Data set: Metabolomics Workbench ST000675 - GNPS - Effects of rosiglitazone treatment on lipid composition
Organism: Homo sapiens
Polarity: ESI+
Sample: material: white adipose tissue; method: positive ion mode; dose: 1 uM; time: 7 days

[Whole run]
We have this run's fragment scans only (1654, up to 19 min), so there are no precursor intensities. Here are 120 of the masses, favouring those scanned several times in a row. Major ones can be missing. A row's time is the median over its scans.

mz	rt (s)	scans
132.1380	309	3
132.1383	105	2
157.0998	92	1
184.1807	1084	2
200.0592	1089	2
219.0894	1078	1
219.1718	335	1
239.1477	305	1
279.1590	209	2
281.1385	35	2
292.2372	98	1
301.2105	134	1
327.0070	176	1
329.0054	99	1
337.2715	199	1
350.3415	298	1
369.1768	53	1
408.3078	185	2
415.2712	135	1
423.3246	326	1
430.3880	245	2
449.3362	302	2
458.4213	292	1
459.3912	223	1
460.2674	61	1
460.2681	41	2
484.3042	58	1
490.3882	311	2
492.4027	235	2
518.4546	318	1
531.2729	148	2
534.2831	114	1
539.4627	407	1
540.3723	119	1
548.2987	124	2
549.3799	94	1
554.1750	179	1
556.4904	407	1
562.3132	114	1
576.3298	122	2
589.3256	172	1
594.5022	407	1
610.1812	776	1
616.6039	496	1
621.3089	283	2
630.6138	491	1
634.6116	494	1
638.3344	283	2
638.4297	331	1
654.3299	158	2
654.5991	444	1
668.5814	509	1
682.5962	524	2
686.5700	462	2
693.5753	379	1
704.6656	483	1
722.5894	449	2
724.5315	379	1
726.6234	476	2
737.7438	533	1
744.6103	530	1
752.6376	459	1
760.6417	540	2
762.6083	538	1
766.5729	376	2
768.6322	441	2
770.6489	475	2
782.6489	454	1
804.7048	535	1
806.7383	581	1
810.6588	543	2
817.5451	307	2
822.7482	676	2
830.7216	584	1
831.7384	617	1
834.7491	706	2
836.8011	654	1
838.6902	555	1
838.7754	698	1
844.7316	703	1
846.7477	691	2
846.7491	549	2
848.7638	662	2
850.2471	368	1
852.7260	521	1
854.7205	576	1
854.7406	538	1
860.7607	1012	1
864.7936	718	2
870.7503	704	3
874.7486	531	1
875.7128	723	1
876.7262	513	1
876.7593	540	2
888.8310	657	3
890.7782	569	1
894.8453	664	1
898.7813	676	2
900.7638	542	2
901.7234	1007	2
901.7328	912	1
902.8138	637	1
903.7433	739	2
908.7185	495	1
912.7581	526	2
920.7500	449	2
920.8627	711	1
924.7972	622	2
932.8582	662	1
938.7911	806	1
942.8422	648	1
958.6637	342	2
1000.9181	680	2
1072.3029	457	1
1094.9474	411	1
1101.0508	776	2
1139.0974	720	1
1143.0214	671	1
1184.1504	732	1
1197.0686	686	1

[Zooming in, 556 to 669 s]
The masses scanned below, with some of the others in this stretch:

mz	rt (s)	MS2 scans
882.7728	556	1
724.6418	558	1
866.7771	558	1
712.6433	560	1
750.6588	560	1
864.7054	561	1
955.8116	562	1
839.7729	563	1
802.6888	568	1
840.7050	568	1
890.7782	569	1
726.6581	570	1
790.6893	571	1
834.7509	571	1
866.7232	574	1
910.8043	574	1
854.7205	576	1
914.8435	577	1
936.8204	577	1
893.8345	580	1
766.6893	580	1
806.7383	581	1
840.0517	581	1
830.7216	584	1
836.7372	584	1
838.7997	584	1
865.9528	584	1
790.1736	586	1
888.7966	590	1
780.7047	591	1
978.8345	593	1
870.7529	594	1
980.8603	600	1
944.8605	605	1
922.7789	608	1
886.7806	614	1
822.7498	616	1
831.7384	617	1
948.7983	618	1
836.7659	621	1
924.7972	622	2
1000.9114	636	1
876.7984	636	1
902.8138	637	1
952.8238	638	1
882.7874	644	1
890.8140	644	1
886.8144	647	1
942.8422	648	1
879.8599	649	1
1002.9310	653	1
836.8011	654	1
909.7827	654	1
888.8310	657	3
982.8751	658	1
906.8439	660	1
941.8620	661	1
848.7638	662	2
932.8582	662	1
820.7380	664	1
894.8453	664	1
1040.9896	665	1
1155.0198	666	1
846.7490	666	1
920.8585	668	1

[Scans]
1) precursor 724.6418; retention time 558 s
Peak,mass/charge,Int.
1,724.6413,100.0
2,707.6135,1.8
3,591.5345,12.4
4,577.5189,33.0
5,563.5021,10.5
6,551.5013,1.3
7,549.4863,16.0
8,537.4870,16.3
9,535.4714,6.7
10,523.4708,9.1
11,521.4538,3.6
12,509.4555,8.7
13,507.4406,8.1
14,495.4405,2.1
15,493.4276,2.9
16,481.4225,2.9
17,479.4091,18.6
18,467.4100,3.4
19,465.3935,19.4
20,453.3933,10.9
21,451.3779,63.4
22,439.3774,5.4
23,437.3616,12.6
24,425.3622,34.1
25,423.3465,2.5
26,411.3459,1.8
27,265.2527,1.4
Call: triacylglycerol; TG 41:1; C44H82O6; [M+NH4]+.
Fragment ions:
- m/z 425.3622 C26H49O4+
- m/z 437.3616 C27H49O4+
- m/z 439.3774 C27H51O4+
- m/z 451.3779 C28H51O4+
- m/z 453.3933 C28H53O4+
- m/z 465.3935 C29H53O4+
- m/z 467.4100 C29H55O4+
- m/z 479.4091 C30H55O4+
- m/z 481.4225 C30H57O4+
- m/z 493.4276 C31H57O4+
- m/z 507.4406 C32H59O4+
- m/z 509.4555 C32H61O4+
- m/z 521.4538 C33H61O4+
- m/z 523.4708 C33H63O4+
- m/z 535.4714 C34H63O4+ (C10H23NO2 lost)
- m/z 537.4870 C34H65O4+ (C10H21NO2 lost)
- m/z 549.4863 C35H65O4+ (C9H21NO2 lost)
- m/z 563.5021 C36H67O4+ (C8H19NO2 lost)
- m/z 577.5189 C37H69O4+ (C7H17NO2 lost)
- m/z 591.5345 C38H71O4+ (C6H15NO2 lost)
- m/z 724.6413 C44H86NO6+ (precursor)

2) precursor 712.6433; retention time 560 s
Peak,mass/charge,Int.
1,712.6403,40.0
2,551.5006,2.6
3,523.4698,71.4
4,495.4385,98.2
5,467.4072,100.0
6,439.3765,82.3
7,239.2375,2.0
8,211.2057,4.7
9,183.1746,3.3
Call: Lipid: TG 40:0 (C43H82O6, [M+NH4]+).
Fragment ions:
- m/z 211.2057 C14H27O+
- m/z 439.3765 C27H51O4+
- m/z 467.4072 C29H55O4+
- m/z 495.4385 C31H59O4+
- m/z 523.4698 C33H63O4+ (C10H23NO2 lost)
- m/z 712.6403 C43H86NO6+ (precursor)

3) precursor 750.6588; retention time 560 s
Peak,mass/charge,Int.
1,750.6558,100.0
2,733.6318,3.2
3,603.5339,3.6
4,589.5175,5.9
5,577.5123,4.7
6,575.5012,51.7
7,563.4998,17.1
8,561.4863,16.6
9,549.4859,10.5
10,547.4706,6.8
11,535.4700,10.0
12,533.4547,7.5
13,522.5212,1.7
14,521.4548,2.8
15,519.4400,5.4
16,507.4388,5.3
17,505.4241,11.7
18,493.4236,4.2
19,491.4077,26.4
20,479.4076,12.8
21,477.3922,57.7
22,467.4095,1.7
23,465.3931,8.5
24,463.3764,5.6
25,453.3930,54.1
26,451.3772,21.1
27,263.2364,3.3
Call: Level 3: TG 43:2 | C46H84O6 | [M+NH4]+.
Fragment ions:
- m/z 263.2364 C18H31O+
- m/z 451.3772 C28H51O4+
- m/z 453.3930 C28H53O4+
- m/z 463.3764 C29H51O4+
- m/z 465.3931 C29H53O4+
- m/z 477.3922 C30H53O4+
- m/z 479.4076 C30H55O4+
- m/z 491.4077 C31H55O4+
- m/z 493.4236 C31H57O4+
- m/z 505.4241 C32H57O4+
- m/z 507.4388 C32H59O4+
- m/z 519.4400 C33H59O4+
- m/z 521.4548 C33H61O4+
- m/z 533.4547 C34H61O4+
- m/z 535.4700 C34H63O4+
- m/z 547.4706 C35H63O4+
- m/z 549.4859 C35H65O4+
- m/z 561.4863 C36H65O4+ (C10H23NO2 lost)
- m/z 575.5012 C37H67O4+ (C9H21NO2 lost)
- m/z 589.5175 C38H69O4+ (C8H19NO2 lost)
- m/z 603.5339 C39H71O4+ (C7H17NO2 lost)
- m/z 733.6318 C46H85O6+ (NH3 lost)
- m/z 750.6558 C46H88NO6+ (precursor)

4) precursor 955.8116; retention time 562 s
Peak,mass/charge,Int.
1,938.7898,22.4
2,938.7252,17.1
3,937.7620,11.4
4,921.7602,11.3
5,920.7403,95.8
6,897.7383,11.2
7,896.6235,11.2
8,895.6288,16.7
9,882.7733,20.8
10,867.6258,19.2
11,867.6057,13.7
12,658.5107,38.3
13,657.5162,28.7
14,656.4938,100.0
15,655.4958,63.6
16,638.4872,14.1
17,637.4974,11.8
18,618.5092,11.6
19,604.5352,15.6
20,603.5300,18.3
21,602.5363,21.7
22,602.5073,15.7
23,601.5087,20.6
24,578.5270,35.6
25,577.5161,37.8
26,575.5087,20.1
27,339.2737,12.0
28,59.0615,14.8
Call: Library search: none. No confident formula. Losses from the precursor: NH3 to 938.7898. Low-mass fragments fit 59.0615 C2H7N2+.

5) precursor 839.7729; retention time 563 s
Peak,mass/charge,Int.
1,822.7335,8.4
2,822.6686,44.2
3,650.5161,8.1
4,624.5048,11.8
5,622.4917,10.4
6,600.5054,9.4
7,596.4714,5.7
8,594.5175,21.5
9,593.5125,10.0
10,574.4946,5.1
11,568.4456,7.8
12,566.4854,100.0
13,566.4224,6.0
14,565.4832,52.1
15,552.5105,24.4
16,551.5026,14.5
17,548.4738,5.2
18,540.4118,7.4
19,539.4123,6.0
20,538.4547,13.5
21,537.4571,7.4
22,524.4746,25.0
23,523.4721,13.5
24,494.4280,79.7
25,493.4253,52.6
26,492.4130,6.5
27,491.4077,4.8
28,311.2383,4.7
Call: Ion formula probably C51H103N2O6+. Another ion of the same compound would help confirm this.

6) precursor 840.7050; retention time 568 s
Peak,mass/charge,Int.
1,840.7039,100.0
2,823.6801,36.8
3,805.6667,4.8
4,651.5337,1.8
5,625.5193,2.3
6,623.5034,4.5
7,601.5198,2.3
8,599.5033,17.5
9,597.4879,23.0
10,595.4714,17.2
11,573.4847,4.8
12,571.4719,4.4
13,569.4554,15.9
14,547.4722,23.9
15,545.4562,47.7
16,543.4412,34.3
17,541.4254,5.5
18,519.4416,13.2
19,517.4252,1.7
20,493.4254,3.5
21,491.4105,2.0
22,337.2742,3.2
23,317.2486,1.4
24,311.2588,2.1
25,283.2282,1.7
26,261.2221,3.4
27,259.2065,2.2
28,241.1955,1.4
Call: [M+NH4]+ of TG 50:6, C53H90O6 (rule-based lipid annotation).
Fragment ions:
- m/z 259.2065 C18H27O+
- m/z 261.2221 C18H29O+
- m/z 311.2588 C19H35O3+
- m/z 337.2742 C21H37O3+
- m/z 491.4105 C31H55O4+
- m/z 493.4254 C31H57O4+
- m/z 519.4416 C33H59O4+
- m/z 541.4254 C35H57O4+
- m/z 543.4412 C35H59O4+
- m/z 545.4562 C35H61O4+
- m/z 547.4722 C35H63O4+
- m/z 569.4554 C37H61O4+
- m/z 571.4719 C37H63O4+
- m/z 573.4847 C37H65O4+
- m/z 595.4714 C39H63O4+
- m/z 597.4879 C39H65O4+
- m/z 599.5033 C39H67O4+
- m/z 601.5198 C39H69O4+
- m/z 623.5034 C41H67O4+
- m/z 625.5193 C41H69O4+
- m/z 805.6667 C53H89O5+ (H2O + NH3 lost)
- m/z 823.6801 C53H91O6+ (NH3 lost)
- m/z 840.7039 C53H94NO6+ (precursor)

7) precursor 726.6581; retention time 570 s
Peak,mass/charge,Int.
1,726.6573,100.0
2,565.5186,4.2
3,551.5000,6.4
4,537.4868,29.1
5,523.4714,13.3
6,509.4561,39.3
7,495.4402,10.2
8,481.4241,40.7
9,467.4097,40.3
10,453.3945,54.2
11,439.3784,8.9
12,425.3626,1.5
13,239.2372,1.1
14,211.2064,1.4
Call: Lipid: TG 41:0 (C44H84O6, [M+NH4]+). Only the total of carbons and double bonds is known.
Fragment ions:
- m/z 439.3784 C27H51O4+
- m/z 453.3945 C28H53O4+
- m/z 467.4097 C29H55O4+
- m/z 481.4241 C30H57O4+
- m/z 495.4402 C31H59O4+
- m/z 509.4561 C32H61O4+
- m/z 523.4714 C33H63O4+
- m/z 537.4868 C34H65O4+ (C10H23NO2 lost)
- m/z 565.5186 C36H69O4+ (C8H19NO2 lost)
- m/z 726.6573 C44H88NO6+ (precursor)

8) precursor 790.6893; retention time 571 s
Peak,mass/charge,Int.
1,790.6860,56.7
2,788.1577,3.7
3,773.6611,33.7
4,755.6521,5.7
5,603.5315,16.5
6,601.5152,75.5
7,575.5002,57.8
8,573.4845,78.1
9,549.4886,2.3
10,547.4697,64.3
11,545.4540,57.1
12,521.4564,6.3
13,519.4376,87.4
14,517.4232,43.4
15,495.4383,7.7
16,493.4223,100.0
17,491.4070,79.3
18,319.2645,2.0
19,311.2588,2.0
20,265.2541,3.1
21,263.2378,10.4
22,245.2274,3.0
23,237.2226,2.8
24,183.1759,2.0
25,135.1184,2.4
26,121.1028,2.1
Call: Level 3: TG 46:3 | C49H88O6 | [M+NH4]+. Only the total of carbons and double bonds is known.
Fragment ions:
- m/z 263.2378 C18H31O+
- m/z 491.4070 C31H55O4+
- m/z 493.4223 C31H57O4+
- m/z 495.4383 C31H59O4+
- m/z 517.4232 C33H57O4+
- m/z 521.4564 C33H61O4+
- m/z 545.4540 C35H61O4+
- m/z 547.4697 C35H63O4+
- m/z 573.4845 C37H65O4+
- m/z 575.5002 C37H67O4+
- m/z 603.5315 C39H71O4+ (C10H21NO2 lost)
- m/z 755.6521 C49H87O5+ (H2O + NH3 lost)
- m/z 773.6611 C49H89O6+ (NH3 lost)
- m/z 790.6860 C49H92NO6+ (precursor)

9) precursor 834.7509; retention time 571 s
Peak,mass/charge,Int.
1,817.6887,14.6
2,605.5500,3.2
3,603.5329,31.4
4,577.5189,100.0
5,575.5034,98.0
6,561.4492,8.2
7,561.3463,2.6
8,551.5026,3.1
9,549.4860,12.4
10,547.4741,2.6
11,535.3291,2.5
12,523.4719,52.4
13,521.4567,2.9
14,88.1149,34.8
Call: Lipid: TG 49:2 (C52H96O6, [M+NH4]+).
Fragment ions:
- m/z 523.4719 C33H63O4+
- m/z 549.4860 C35H65O4+
- m/z 575.5034 C37H67O4+
- m/z 577.5189 C37H69O4+
- m/z 603.5329 C39H71O4+

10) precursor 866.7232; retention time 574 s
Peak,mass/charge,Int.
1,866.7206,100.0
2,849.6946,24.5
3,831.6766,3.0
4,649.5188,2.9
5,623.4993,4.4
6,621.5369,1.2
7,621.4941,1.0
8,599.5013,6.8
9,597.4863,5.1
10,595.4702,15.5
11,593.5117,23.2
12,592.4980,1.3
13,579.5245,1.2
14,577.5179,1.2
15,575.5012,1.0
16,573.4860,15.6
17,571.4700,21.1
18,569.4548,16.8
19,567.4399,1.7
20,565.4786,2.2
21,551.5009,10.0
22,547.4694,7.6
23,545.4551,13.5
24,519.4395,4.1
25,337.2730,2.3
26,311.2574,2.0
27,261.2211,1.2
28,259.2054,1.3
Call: [M+NH4]+ of TG 52:7, C55H92O6 (rule-based lipid annotation). Sum composition; the individual chains are not resolved.
Fragment ions:
- m/z 259.2054 C18H27O+
- m/z 261.2211 C18H29O+
- m/z 311.2574 C19H35O3+
- m/z 337.2730 C21H37O3+
- m/z 519.4395 C33H59O4+
- m/z 545.4551 C35H61O4+
- m/z 547.4694 C35H63O4+
- m/z 551.5009 C35H67O4+
- m/z 567.4399 C37H59O4+
- m/z 569.4548 C37H61O4+
- m/z 571.4700 C37H63O4+
- m/z 573.4860 C37H65O4+
- m/z 575.5012 C37H67O4+
- m/z 577.5179 C37H69O4+
- m/z 592.4980 C36H66NO5+
- m/z 593.5117 C37H69O5+
- m/z 595.4702 C39H63O4+
- m/z 597.4863 C39H65O4+
- m/z 599.5013 C39H67O4+
- m/z 621.4941 C41H65O4+
- m/z 649.5188 C43H69O4+
- m/z 849.6946 C55H93O6+ (NH3 lost)
- m/z 866.7206 C55H96NO6+ (precursor)

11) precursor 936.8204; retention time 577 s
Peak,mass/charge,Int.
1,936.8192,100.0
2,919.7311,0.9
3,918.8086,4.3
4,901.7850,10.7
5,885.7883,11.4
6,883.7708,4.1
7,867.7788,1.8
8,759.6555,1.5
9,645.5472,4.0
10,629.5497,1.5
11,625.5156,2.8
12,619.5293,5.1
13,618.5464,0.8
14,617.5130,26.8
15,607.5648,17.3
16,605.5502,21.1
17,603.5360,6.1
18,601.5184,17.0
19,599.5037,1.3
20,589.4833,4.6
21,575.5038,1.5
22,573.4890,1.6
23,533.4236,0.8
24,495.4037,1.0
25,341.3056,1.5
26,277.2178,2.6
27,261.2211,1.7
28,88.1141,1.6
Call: Ion formula probably C57H110NO8+.
Fragment ions:
- m/z 261.2211 C18H29O+
- m/z 277.2178 C18H29O2+
- m/z 341.3056 C21H41O3+
- m/z 575.5038 C37H67O4+
- m/z 603.5360 C39H71O4+
- m/z 605.5502 C39H73O4+
- m/z 607.5648 C39H75O4+
- m/z 619.5293 C39H71O5+
- m/z 883.7708 C57H103O6+ (2 H2O + NH3 lost)
- m/z 901.7850 C57H105O7+ (H2O + NH3 lost)
- m/z 918.8086 C57H108NO7+ (H2O lost)
- m/z 936.8192 C57H110NO8+ (precursor)

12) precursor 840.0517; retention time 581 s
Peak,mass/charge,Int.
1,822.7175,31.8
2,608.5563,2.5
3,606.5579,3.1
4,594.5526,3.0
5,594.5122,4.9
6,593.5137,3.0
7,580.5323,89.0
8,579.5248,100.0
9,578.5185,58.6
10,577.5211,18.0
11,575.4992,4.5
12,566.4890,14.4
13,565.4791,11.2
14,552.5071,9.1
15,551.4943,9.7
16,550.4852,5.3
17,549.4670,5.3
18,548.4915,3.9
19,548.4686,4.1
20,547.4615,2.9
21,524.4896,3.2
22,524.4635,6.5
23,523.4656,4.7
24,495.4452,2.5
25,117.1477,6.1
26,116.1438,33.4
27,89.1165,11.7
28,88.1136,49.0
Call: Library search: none. No confident formula. Low-mass fragments fit 116.1438 C7H18N+, 88.1136 C5H14N+.

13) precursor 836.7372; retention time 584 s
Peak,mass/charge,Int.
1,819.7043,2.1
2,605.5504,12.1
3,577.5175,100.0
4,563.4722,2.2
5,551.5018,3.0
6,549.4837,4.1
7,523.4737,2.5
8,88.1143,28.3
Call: Ion formula probably C51H98NO7+.
Fragment ions:
- m/z 577.5175 C37H69O4+
- m/z 605.5504 C39H73O4+

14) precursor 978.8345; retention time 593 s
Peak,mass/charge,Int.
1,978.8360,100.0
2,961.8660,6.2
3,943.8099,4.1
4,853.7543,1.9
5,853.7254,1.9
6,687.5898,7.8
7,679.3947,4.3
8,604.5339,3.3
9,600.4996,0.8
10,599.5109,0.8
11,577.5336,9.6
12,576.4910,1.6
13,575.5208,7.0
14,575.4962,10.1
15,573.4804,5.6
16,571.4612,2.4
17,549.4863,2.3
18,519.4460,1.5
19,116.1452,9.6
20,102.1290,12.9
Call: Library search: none. No confident formula. Losses from the precursor: H2O + NH3 to 943.8099. Low-mass fragments fit 102.1290 C6H16N+.

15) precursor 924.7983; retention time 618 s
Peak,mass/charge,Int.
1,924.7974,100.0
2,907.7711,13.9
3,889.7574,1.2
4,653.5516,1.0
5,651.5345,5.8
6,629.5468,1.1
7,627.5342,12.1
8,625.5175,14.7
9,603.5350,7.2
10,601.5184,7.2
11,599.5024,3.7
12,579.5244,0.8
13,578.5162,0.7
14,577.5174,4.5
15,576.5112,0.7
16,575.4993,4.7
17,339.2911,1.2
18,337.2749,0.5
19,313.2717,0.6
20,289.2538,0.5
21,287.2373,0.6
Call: Lipid: TG 56:6 (C59H102O6, [M+NH4]+).
Fragment ions:
- m/z 287.2373 C20H31O+
- m/z 339.2911 C21H39O3+
- m/z 577.5174 C37H69O4+
- m/z 578.5162 C36H68NO4+
- m/z 599.5024 C39H67O4+
- m/z 601.5184 C39H69O4+
- m/z 603.5350 C39H71O4+
- m/z 625.5175 C41H69O4+
- m/z 627.5342 C41H71O4+
- m/z 629.5468 C41H73O4+
- m/z 651.5345 C43H71O4+
- m/z 653.5516 C43H73O4+
- m/z 907.7711 C59H103O6+ (NH3 lost)
- m/z 924.7974 C59H106NO6+ (precursor)

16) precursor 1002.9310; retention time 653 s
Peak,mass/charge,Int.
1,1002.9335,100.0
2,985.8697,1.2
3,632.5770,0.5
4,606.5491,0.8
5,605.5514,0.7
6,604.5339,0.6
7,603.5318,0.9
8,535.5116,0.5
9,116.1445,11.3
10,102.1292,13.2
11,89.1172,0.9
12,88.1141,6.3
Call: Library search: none. No confident formula. Low-mass fragments fit 116.1445 C7H18N+, 102.1292 C6H16N+.

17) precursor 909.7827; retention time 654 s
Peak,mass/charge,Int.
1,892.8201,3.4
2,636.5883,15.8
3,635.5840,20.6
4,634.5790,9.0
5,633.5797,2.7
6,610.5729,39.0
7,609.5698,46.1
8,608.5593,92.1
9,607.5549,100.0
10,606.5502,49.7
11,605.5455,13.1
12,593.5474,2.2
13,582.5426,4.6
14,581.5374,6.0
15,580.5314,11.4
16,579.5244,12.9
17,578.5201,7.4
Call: Ion formula probably C57H106NaO6+. This scan alone may not settle the call.

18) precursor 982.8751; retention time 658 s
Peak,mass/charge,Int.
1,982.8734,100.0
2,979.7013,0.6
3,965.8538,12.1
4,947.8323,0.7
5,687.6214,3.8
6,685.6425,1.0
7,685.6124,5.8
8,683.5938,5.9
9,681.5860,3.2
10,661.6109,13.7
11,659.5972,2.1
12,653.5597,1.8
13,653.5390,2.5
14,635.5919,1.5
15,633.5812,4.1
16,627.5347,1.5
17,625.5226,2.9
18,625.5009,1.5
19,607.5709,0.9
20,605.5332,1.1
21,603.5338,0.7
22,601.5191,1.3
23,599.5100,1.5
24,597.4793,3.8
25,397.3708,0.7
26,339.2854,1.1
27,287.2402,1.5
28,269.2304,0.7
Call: The ion is C63H116NO6+. This scan alone may not settle the call.
Fragment ions:
- m/z 287.2402 C20H31O+
- m/z 397.3708 C25H49O3+
- m/z 599.5100 C39H67O4+
- m/z 601.5191 C39H69O4+
- m/z 603.5338 C39H71O4+
- m/z 625.5226 C41H69O4+
- m/z 627.5347 C41H71O4+
- m/z 633.5812 C41H77O4+
- m/z 659.5972 C43H79O4+
- m/z 661.6109 C43H81O4+
- m/z 681.5860 C45H77O4+
- m/z 683.5938 C45H79O4+
- m/z 685.6124 C45H81O4+
- m/z 965.8538 C63H113O6+ (NH3 lost)
- m/z 982.8734 C63H116NO6+ (precursor)

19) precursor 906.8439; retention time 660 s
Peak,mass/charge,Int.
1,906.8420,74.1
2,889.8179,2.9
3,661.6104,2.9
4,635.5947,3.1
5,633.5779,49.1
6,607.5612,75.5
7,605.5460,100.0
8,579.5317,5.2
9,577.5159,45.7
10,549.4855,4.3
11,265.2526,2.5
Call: Ion formula probably C57H110NO6+. The selected precursor is its M+2 isotope peak.

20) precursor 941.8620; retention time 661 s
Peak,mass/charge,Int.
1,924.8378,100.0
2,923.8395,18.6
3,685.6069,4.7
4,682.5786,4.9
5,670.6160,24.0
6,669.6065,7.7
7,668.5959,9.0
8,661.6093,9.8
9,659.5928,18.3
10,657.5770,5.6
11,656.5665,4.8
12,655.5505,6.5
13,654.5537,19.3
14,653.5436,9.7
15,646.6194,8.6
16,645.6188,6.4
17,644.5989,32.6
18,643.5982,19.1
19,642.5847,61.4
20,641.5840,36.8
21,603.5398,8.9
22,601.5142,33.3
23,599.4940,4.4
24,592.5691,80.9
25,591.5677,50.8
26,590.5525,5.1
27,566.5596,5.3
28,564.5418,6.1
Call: Ion formula probably C61H114NO5+. The selected precursor is its M+1 isotope peak.

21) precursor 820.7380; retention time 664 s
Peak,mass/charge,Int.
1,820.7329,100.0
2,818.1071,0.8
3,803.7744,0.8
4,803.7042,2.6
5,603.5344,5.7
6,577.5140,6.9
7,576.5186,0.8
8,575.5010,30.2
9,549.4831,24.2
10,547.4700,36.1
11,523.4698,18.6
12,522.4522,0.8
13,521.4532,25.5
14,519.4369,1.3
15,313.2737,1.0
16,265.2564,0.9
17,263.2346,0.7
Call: Level 3: TG 48:2 | C51H94O6 | [M+NH4]+. Only the total of carbons and double bonds is known.
Fragment ions:
- m/z 523.4698 C33H63O4+
- m/z 547.4700 C35H63O4+
- m/z 575.5010 C37H67O4+
- m/z 603.5344 C39H71O4+
- m/z 820.7329 C51H98NO6+ (precursor)

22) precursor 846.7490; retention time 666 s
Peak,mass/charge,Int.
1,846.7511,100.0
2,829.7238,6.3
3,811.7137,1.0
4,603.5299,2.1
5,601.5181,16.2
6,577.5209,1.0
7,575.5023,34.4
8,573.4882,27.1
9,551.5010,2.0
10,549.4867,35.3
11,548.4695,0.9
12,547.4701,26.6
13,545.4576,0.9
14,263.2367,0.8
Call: Lipid: TG 50:3 (C53H96O6, [M+NH4]+).
Fragment ions:
- m/z 547.4701 C35H63O4+
- m/z 549.4867 C35H65O4+
- m/z 551.5010 C35H67O4+
- m/z 573.4882 C37H65O4+
- m/z 575.5023 C37H67O4+
- m/z 601.5181 C39H69O4+
- m/z 829.7238 C53H97O6+ (NH3 lost)
- m/z 846.7511 C53H100NO6+ (precursor)

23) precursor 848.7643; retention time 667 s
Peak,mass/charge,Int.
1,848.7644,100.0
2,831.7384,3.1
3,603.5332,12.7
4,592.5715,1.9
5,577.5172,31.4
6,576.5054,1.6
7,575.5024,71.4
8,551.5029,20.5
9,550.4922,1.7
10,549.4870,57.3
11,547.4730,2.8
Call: Level 3: TG 50:2 | C53H98O6 | [M+NH4]+.
Fragment ions:
- m/z 549.4870 C35H65O4+
- m/z 551.5029 C35H67O4+
- m/z 575.5024 C37H67O4+
- m/z 577.5172 C37H69O4+
- m/z 603.5332 C39H71O4+
- m/z 848.7644 C53H102NO6+ (precursor)

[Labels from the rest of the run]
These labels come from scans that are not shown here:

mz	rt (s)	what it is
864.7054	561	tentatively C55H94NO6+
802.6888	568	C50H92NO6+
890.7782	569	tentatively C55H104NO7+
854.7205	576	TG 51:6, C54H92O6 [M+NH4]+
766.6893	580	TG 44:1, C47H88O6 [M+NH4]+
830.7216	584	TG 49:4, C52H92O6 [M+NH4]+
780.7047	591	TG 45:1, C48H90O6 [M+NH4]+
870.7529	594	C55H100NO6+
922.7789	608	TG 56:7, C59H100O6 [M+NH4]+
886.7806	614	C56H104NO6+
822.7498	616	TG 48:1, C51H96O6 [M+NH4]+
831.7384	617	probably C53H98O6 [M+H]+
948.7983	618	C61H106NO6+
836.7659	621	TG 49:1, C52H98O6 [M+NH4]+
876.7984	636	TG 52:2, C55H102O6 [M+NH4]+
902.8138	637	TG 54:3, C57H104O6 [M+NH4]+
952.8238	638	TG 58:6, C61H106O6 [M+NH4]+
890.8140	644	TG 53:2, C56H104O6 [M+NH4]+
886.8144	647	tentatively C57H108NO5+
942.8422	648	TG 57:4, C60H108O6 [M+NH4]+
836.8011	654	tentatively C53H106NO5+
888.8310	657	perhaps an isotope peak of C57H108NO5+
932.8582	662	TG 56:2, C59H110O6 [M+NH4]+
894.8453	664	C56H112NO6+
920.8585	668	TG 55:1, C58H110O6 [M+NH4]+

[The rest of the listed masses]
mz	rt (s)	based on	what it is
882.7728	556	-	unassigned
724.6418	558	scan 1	TG 41:1, C44H82O6 [M+NH4]+
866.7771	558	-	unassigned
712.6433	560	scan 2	TG 40:0, C43H82O6 [M+NH4]+
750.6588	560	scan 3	TG 43:2, C46H84O6 [M+NH4]+
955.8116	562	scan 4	unassigned
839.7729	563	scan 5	tentatively C51H103N2O6+
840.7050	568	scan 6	TG 50:6, C53H90O6 [M+NH4]+
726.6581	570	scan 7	TG 41:0, C44H84O6 [M+NH4]+
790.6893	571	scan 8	TG 46:3, C49H88O6 [M+NH4]+
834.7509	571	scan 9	TG 49:2, C52H96O6 [M+NH4]+
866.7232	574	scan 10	TG 52:7, C55H92O6 [M+NH4]+
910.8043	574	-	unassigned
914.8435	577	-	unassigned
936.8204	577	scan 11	tentatively C57H110NO8+
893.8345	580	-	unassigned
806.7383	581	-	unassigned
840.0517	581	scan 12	unassigned
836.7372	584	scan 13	tentatively C51H98NO7+
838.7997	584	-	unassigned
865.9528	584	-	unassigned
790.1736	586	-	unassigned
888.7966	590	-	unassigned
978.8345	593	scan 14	unassigned
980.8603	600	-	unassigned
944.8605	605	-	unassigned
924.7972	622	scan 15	TG 56:6, C59H102O6 [M+NH4]+
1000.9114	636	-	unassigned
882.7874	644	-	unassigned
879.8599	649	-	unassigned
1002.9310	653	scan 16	unassigned
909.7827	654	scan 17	tentatively C57H106NaO6+
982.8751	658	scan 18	probably C63H116NO6+
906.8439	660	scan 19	perhaps an isotope peak of C57H110NO6+
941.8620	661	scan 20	perhaps an isotope peak of C61H114NO5+
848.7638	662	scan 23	TG 50:2, C53H98O6 [M+NH4]+
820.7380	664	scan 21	TG 48:2, C51H94O6 [M+NH4]+
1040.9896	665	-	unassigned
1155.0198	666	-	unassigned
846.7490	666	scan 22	TG 50:3, C53H96O6 [M+NH4]+